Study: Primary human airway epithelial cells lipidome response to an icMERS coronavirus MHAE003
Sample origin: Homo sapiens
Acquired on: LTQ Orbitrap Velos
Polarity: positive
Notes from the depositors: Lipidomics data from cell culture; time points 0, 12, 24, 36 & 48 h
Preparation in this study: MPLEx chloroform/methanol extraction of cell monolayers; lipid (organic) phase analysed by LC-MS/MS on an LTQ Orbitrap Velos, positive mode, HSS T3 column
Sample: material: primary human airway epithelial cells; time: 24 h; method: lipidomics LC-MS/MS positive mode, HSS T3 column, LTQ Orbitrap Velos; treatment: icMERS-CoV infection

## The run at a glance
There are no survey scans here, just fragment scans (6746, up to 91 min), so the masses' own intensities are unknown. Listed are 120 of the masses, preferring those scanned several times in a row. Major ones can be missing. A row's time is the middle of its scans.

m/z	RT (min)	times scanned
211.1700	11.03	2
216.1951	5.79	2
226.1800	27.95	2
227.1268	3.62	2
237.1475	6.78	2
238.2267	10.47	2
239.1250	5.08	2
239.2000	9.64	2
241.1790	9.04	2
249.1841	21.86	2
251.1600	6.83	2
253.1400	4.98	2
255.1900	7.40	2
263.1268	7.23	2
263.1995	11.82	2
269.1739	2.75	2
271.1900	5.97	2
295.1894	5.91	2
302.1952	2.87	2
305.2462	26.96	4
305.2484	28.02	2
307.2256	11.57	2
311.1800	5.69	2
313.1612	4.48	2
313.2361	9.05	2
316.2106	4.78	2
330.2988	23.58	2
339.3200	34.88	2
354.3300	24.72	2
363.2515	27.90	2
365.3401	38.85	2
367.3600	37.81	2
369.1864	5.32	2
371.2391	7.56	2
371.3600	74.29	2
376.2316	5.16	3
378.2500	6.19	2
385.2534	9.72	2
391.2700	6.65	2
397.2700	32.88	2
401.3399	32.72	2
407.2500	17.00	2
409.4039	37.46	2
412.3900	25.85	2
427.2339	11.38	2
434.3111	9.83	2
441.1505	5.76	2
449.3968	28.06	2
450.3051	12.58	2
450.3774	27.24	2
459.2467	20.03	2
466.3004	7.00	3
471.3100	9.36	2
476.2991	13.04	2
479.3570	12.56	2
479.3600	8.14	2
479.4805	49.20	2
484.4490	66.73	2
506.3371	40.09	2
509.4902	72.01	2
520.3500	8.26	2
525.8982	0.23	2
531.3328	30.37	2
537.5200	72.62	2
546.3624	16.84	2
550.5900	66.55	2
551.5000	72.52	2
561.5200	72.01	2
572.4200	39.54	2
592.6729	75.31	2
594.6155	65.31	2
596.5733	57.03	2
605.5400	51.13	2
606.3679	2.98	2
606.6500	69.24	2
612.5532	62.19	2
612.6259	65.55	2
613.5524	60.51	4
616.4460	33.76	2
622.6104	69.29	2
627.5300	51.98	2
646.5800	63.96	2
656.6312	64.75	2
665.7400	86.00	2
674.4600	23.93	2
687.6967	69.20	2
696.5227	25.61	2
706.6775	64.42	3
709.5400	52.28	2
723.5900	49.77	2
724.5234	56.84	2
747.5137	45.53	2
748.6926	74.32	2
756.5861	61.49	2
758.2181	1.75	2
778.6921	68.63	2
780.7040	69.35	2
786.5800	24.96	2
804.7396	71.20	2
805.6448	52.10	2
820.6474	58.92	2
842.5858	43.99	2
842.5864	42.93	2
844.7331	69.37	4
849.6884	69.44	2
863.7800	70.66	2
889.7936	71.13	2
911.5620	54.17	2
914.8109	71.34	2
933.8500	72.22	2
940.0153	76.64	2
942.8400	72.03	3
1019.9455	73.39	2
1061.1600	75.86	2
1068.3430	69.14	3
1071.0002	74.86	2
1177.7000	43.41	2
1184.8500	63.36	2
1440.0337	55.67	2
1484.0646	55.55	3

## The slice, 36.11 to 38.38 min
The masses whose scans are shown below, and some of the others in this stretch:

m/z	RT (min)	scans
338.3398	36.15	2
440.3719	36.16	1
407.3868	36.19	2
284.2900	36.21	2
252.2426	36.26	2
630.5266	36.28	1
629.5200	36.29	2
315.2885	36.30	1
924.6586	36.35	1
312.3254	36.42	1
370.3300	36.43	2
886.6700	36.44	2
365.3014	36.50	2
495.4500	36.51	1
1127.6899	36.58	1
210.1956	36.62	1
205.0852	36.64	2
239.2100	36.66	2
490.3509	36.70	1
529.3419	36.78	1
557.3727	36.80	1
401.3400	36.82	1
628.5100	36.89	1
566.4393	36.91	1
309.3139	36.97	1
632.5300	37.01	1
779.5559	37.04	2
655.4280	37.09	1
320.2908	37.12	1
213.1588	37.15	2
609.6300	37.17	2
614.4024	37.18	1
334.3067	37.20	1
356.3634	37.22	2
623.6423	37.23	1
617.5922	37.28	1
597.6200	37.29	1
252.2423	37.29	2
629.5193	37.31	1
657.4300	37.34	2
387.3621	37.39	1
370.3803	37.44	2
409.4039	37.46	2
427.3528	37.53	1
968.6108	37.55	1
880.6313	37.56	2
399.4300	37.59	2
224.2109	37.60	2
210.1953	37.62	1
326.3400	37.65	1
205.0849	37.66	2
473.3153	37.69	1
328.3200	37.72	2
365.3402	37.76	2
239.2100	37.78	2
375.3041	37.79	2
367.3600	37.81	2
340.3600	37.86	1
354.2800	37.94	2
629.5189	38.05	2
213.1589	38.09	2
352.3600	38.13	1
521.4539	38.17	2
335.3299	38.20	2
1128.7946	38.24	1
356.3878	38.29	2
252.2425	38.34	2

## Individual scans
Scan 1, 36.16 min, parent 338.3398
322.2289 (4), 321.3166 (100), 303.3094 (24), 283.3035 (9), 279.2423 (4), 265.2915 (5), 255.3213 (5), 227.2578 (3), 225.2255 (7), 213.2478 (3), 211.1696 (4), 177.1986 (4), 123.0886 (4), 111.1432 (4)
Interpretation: Composition C22H44NO+; not identified further. A better scan would help confirm this.

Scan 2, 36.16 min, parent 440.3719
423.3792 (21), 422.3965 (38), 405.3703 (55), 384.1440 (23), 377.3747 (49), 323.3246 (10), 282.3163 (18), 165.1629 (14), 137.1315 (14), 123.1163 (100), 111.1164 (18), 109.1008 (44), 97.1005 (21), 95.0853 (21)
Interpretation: Best ion formula, uncertain: C26H50NO4+.
Assigned peaks:
  95.0853 C7H11+
  97.1005 C7H13+
  109.1008 C8H13+
  111.1164 C8H15+
  123.1163 C9H15+
  137.1315 C10H17+
  165.1629 C12H21+
  282.3163 C19H40N+

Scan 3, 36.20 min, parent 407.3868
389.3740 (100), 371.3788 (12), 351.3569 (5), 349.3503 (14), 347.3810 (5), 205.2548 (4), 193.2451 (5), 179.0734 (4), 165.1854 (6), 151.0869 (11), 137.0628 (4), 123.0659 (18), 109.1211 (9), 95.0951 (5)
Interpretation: Best ion formula, uncertain: C27H51O2+.

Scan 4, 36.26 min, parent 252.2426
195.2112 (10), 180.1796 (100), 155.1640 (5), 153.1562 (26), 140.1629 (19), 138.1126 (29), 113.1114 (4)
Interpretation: Best ion formula, uncertain: C15H30N3+. A better scan would help confirm this. Some main peaks are unassigned, so the spectrum may be mixed.

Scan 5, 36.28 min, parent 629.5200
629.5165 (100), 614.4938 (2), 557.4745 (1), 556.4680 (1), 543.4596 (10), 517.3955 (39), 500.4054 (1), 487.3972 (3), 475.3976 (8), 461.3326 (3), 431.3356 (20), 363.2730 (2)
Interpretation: Likely inorganic or metal-containing ion. A better scan would help confirm this.

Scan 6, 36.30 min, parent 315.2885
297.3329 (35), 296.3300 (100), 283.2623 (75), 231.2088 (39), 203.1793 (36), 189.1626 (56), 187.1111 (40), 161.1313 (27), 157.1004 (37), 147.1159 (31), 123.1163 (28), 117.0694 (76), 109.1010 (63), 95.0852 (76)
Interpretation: Precursor loses CH4O to 283.2623. Small ions: 109.1010 C8H13+, 95.0852 C7H11+.

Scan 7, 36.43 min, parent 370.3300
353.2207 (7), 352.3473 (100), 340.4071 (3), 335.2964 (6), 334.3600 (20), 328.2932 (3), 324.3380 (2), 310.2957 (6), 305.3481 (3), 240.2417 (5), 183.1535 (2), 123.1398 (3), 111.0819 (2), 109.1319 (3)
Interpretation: Composition C22H44NO3+; not identified further. A better scan would help confirm this. Some main peaks are unassigned, so the spectrum may be mixed.

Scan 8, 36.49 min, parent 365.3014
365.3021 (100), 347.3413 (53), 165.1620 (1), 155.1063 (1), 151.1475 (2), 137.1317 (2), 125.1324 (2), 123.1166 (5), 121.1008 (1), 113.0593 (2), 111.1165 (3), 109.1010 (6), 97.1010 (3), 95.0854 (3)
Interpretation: Small ions: 123.1166 C9H15+, 111.1165 C8H15+, 109.1010 C8H13+, 97.1010 C7H13+, 95.0854 C7H11+.

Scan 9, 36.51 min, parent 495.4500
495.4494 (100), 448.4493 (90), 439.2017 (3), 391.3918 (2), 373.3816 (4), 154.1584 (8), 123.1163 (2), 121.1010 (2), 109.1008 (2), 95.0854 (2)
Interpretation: C30H59N2O3+ fits the precursor's mass; [M+H]+ of C30H58N2O3. Structure not assigned.
Assigned peaks:
  154.1584 C10H20N+
  495.4494 C30H59N2O3+ precursor

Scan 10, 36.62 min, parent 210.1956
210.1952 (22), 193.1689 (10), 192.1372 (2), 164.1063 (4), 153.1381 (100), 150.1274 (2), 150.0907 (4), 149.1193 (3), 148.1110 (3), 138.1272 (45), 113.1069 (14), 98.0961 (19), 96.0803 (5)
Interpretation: C12H24N3+; most likely C12H23N3 as [M+H]+. No structure assigned.
Assigned peaks:
  96.0803 C6H10N+
  98.0961 C6H12N+
  113.1069 C6H13N2+ loss of C6H11N
  138.1272 C9H16N+ loss of C3H8N2
  153.1381 C9H17N2+ loss of C3H7N
  193.1689 C12H21N2+ loss of NH3
  210.1952 C12H24N3+ precursor

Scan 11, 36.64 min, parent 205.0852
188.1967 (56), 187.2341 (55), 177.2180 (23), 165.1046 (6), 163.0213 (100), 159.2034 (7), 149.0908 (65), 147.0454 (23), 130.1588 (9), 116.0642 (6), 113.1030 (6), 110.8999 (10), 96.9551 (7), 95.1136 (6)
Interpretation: Best ion formula, uncertain: C12H13O3+. A better scan would help confirm this. Some main peaks are unassigned, so the spectrum may be mixed.

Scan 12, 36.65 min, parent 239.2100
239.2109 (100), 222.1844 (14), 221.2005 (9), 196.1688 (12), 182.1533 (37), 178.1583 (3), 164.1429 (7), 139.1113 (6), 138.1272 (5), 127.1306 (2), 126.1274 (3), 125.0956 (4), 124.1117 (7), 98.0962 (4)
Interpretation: C14H27N2O+; most likely C14H26N2O as [M+H]+. No structure assigned.
Assigned peaks:
  98.0962 C6H12N+
  124.1117 C8H14N+
  125.0956 C8H13O+
  126.1274 C8H16N+
  138.1272 C9H16N+
  139.1113 C9H15O+
  164.1429 C11H18N+ loss of C3H9NO
  178.1583 C12H20N+ loss of C2H7NO
  182.1533 C11H20NO+ loss of C3H7N
  196.1688 C12H22NO+ loss of C2H5N
  221.2005 C14H25N2+ loss of H2O
  222.1844 C14H24NO+ loss of NH3
  239.2109 C14H27N2O+ precursor

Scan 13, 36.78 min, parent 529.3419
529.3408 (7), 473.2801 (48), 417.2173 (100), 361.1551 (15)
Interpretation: Best ion formula, uncertain: C32H50O4P+.
Assigned peaks:
  361.1551 C20H26O4P+
  417.2173 C24H34O4P+
  473.2801 C28H42O4P+ loss of C4H8
  529.3408 C32H50O4P+ precursor

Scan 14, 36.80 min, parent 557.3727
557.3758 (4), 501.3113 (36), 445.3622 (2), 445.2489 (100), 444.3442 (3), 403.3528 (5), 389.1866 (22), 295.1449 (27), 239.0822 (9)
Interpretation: Precursor loses C4H8 to 501.3113. Tentative formulas, best first: C26H58N2O6PS+, score 0.22.

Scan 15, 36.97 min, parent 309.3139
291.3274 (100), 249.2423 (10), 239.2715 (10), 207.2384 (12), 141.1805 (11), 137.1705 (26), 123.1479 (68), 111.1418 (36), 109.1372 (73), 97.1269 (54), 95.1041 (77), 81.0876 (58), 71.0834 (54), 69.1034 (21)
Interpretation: Best ion formula, uncertain: C21H41O+. Another ion of the same compound would help confirm this. Some main peaks are unassigned, so the spectrum may be mixed.

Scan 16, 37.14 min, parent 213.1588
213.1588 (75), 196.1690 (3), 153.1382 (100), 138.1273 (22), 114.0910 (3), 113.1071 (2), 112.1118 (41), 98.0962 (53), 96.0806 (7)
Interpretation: C11H21N2O2+; most likely C11H20N2O2 as [M+H]+. No structure assigned.
Assigned peaks:
  96.0806 C6H10N+
  98.0962 C6H12N+
  112.1118 C7H14N+
  138.1273 C9H16N+ loss of C2H5NO2
  153.1382 C9H17N2+ loss of C2H4O2
  213.1588 C11H21N2O2+ precursor

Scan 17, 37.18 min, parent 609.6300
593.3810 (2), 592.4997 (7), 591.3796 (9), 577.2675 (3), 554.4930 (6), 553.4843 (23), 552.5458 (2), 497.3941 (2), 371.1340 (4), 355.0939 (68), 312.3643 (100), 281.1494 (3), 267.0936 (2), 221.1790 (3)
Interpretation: Likely siloxane background ion. A better scan would help confirm this.

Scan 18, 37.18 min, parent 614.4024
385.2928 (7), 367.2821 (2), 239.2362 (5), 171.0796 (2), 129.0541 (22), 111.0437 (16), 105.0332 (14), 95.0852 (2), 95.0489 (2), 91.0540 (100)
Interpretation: C36H56NO7+; most likely C36H52O7 as [M+NH4]+. No structure assigned.
Assigned peaks:
  91.0540 C7H7+
  105.0332 C7H5O+
  111.0437 C6H7O2+
  129.0541 C6H9O3+
  239.2362 C16H31O+
  385.2928 C22H41O5+
Chance of each structure for C36H52O7 [M+NH4]+:
  0.18 CCCCCCCCCCCCCCCC(=O)OCC(O)C1OC(c2ccccc2)OC2COC(c3ccccc3)OC21
  0.10 CC(C)CCCCCCCCCCCCC(=O)OCC(O)C1OC(c2ccccc2)OC2COC(c3ccccc3)OC21
  0.72 none of these

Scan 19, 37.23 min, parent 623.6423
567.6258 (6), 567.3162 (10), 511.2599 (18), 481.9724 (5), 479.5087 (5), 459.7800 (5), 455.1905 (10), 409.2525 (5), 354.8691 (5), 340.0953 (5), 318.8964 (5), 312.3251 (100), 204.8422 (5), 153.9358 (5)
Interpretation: The ion at 312.3251 would be the monomer if this is a proton-bound dimer. Tentative formulas, best first: C40H83N2O2+, score 0.09.

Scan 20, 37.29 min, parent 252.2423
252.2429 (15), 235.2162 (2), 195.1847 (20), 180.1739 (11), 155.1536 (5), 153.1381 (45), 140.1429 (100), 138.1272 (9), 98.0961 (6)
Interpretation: C15H30N3+; most likely C15H29N3 as [M+H]+. No structure assigned.
Assigned peaks:
  98.0961 C6H12N+
  138.1272 C9H16N+
  140.1429 C9H18N+
  153.1381 C9H17N2+ loss of C6H13N
  155.1536 C9H19N2+ loss of C6H11N
  180.1739 C12H22N+ loss of C3H8N2
  195.1847 C12H23N2+ loss of C3H7N
  252.2429 C15H30N3+ precursor

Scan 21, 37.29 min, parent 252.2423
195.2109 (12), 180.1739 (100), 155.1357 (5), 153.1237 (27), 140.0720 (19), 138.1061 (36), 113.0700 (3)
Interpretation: C15H30N3+; most likely C15H29N3 as [M+H]+. No structure assigned. A better scan would help confirm this.
Assigned peaks:
  180.1739 C12H22N+ loss of C3H8N2
  195.2109 C14H27+ loss of CH3N3

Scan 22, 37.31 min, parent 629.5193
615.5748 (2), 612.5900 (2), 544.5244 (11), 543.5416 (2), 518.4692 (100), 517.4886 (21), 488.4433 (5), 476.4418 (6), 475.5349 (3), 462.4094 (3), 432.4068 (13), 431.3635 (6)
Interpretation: Likely inorganic or metal-containing ion. A better scan would help confirm this.

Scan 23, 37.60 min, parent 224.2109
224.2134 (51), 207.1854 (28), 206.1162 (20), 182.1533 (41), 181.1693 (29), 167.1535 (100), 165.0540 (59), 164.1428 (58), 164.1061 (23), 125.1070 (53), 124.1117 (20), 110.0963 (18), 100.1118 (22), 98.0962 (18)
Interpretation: C13H26N3+; most likely C13H25N3 as [M+H]+. No structure assigned. A better scan would help confirm this.
Assigned peaks:
  98.0962 C6H12N+
  100.1118 C6H14N+
  110.0963 C7H12N+
  124.1117 C8H14N+
  125.1070 C7H13N2+ loss of C6H13N
  164.1428 C11H18N+ loss of C2H8N2
  167.1535 C10H19N2+ loss of C3H7N
  181.1693 C11H21N2+ loss of C2H5N
  207.1854 C13H23N2+ loss of NH3
  224.2134 C13H26N3+ precursor

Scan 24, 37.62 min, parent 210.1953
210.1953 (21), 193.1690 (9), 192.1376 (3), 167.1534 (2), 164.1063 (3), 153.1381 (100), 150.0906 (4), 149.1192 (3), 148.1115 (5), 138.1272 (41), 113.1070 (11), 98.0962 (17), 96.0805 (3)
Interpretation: C12H24N3+; most likely C12H23N3 as [M+H]+. No structure assigned.
Assigned peaks:
  98.0962 C6H12N+
  113.1070 C6H13N2+ loss of C6H11N
  138.1272 C9H16N+ loss of C3H8N2
  153.1381 C9H17N2+ loss of C3H7N
  193.1690 C12H21N2+ loss of NH3
  210.1953 C12H24N3+ precursor

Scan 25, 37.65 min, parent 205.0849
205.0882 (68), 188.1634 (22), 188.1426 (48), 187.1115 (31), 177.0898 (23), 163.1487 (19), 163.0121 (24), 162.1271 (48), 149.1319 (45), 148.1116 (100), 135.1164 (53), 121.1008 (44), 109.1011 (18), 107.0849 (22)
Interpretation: Best ion formula, uncertain: C12H13O3+. A better scan would help confirm this.

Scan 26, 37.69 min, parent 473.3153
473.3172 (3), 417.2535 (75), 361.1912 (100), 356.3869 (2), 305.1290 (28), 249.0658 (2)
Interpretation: C29H46O3P+; most likely C29H45O3P as [M+H]+. No structure assigned.
Assigned peaks:
  305.1290 C17H22O3P+
  361.1912 C21H30O3P+
  417.2535 C25H38O3P+ loss of C4H8
  473.3172 C29H46O3P+ precursor

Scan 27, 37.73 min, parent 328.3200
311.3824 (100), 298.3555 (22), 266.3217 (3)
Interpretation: Composition C20H42NO2+; not identified further. Some main peaks are unassigned, so the spectrum may be mixed.

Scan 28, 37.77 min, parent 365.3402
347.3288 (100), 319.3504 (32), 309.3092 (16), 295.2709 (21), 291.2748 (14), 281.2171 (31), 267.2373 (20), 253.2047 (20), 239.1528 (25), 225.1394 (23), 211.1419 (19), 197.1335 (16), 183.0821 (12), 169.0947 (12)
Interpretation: Best ion formula, uncertain: C24H45O2+. Some main peaks are unassigned, so the spectrum may be mixed.

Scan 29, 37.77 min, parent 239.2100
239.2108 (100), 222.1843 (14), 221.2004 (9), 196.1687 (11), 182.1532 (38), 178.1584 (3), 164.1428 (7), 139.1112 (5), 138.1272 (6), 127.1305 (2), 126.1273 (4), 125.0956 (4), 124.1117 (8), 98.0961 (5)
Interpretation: C14H27N2O+; most likely C14H26N2O as [M+H]+. No structure assigned.
Assigned peaks:
  98.0961 C6H12N+
  124.1117 C8H14N+
  125.0956 C8H13O+
  126.1273 C8H16N+
  138.1272 C9H16N+
  139.1112 C9H15O+
  164.1428 C11H18N+ loss of C3H9NO
  178.1584 C12H20N+ loss of C2H7NO
  182.1532 C11H20NO+ loss of C3H7N
  196.1687 C12H22NO+ loss of C2H5N
  221.2004 C14H25N2+ loss of H2O
  222.1843 C14H24NO+ loss of NH3
  239.2108 C14H27N2O+ precursor

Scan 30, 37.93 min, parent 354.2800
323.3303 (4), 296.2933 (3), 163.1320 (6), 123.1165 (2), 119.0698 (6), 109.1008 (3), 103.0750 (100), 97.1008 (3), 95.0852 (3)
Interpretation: Small ions: 119.0698 C5H11O3+.

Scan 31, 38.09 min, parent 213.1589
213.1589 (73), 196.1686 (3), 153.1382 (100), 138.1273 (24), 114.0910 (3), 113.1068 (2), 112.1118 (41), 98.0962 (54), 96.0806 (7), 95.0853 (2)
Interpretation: C11H21N2O2+; most likely C11H20N2O2 as [M+H]+. No structure assigned.
Assigned peaks:
  96.0806 C6H10N+
  98.0962 C6H12N+
  112.1118 C7H14N+
  138.1273 C9H16N+ loss of C2H5NO2
  153.1382 C9H17N2+ loss of C2H4O2
  213.1589 C11H21N2O2+ precursor

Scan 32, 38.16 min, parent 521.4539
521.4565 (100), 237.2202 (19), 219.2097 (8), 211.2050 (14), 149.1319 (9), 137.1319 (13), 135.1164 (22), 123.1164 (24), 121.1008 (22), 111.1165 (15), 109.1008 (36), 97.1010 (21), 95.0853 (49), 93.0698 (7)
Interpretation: C33H61O4+; most likely C33H62O5 as [M+H-H2O]+. No structure assigned. Class: Glycerolipids.
Assigned peaks:
  93.0698 C7H9+
  95.0853 C7H11+
  97.1010 C7H13+
  109.1008 C8H13+
  111.1165 C8H15+
  121.1008 C9H13+
  123.1164 C9H15+
  135.1164 C10H15+
  137.1319 C10H17+
  149.1319 C11H17+
  211.2050 C14H27O+
  219.2097 C16H27+
  237.2202 C16H29O+
  521.4565 C33H61O4+ precursor

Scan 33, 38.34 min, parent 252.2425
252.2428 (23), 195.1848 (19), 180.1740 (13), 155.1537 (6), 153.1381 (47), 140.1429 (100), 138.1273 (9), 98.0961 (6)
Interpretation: C15H30N3+; most likely C15H29N3 as [M+H]+. No structure assigned.
Assigned peaks:
  98.0961 C6H12N+
  138.1273 C9H16N+
  140.1429 C9H18N+
  153.1381 C9H17N2+ loss of C6H13N
  155.1537 C9H19N2+ loss of C6H11N
  180.1740 C12H22N+ loss of C3H8N2
  195.1848 C12H23N2+ loss of C3H7N
  252.2428 C15H30N3+ precursor

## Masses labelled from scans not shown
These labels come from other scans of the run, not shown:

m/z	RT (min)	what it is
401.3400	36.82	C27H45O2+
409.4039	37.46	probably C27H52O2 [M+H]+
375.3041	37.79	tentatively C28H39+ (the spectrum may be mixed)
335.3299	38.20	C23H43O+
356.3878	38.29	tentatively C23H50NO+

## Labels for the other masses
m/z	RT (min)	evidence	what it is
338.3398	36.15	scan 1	probably C22H44NO+
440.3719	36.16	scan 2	tentatively C26H50NO4+
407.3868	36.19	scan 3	tentatively C27H51O2+
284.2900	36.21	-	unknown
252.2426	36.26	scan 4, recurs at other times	tentatively C15H30N3+ (the spectrum may be mixed) (perhaps background, or a peak's tail)
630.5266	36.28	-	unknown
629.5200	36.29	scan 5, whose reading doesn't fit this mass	unknown
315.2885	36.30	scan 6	unknown
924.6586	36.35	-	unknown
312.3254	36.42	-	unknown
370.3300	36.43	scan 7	probably C22H44NO3+ (the spectrum may be mixed)
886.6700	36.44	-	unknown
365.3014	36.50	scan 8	unknown
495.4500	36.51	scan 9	probably C30H58N2O3 [M+H]+
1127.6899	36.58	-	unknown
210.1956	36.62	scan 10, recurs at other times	probably C12H23N3 [M+H]+ (perhaps background, or a peak's tail)
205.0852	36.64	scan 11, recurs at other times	tentatively C12H13O3+ (the spectrum may be mixed) (perhaps background, or a peak's tail)
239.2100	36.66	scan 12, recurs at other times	probably C14H26N2O [M+H]+ (perhaps background, or a peak's tail)
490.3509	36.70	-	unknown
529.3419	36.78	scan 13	tentatively C32H50O4P+
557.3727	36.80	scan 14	unknown
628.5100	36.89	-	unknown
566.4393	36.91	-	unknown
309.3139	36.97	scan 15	tentatively C21H41O+ (the spectrum may be mixed)
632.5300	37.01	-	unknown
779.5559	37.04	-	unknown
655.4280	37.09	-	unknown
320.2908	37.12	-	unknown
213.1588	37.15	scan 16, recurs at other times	probably C11H20N2O2 [M+H]+ (perhaps background, or a peak's tail)
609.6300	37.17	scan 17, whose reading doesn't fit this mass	unknown
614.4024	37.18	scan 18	probably C36H52O7 [M+NH4]+
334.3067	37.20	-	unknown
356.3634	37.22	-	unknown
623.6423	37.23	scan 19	unknown
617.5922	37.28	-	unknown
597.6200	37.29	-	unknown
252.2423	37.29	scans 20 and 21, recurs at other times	probably C15H29N3 [M+H]+ (perhaps background, or a peak's tail)
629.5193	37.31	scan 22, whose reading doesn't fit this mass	unknown
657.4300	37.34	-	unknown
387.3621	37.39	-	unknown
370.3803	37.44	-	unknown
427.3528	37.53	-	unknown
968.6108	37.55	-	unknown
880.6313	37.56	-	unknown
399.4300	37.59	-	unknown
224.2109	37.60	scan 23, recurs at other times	probably C13H25N3 [M+H]+ (perhaps background, or a peak's tail)
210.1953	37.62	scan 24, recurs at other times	probably C12H23N3 [M+H]+ (perhaps background, or a peak's tail)
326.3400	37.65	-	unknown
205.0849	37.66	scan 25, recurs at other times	tentatively C12H13O3+ (perhaps background, or a peak's tail)
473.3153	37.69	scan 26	probably C29H45O3P [M+H]+
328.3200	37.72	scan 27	probably C20H42NO2+ (the spectrum may be mixed)
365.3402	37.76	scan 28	tentatively C24H45O2+ (the spectrum may be mixed)
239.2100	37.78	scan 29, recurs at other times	probably C14H26N2O [M+H]+ (perhaps background, or a peak's tail)
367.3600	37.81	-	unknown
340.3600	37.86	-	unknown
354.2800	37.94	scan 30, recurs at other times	unknown (perhaps background, or a peak's tail)
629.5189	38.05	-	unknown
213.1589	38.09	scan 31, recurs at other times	probably C11H20N2O2 [M+H]+ (perhaps background, or a peak's tail)
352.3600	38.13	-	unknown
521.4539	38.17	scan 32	probably C33H62O5 [M+H-H2O]+
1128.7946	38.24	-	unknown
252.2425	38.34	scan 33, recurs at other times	probably C15H29N3 [M+H]+ (perhaps background, or a peak's tail)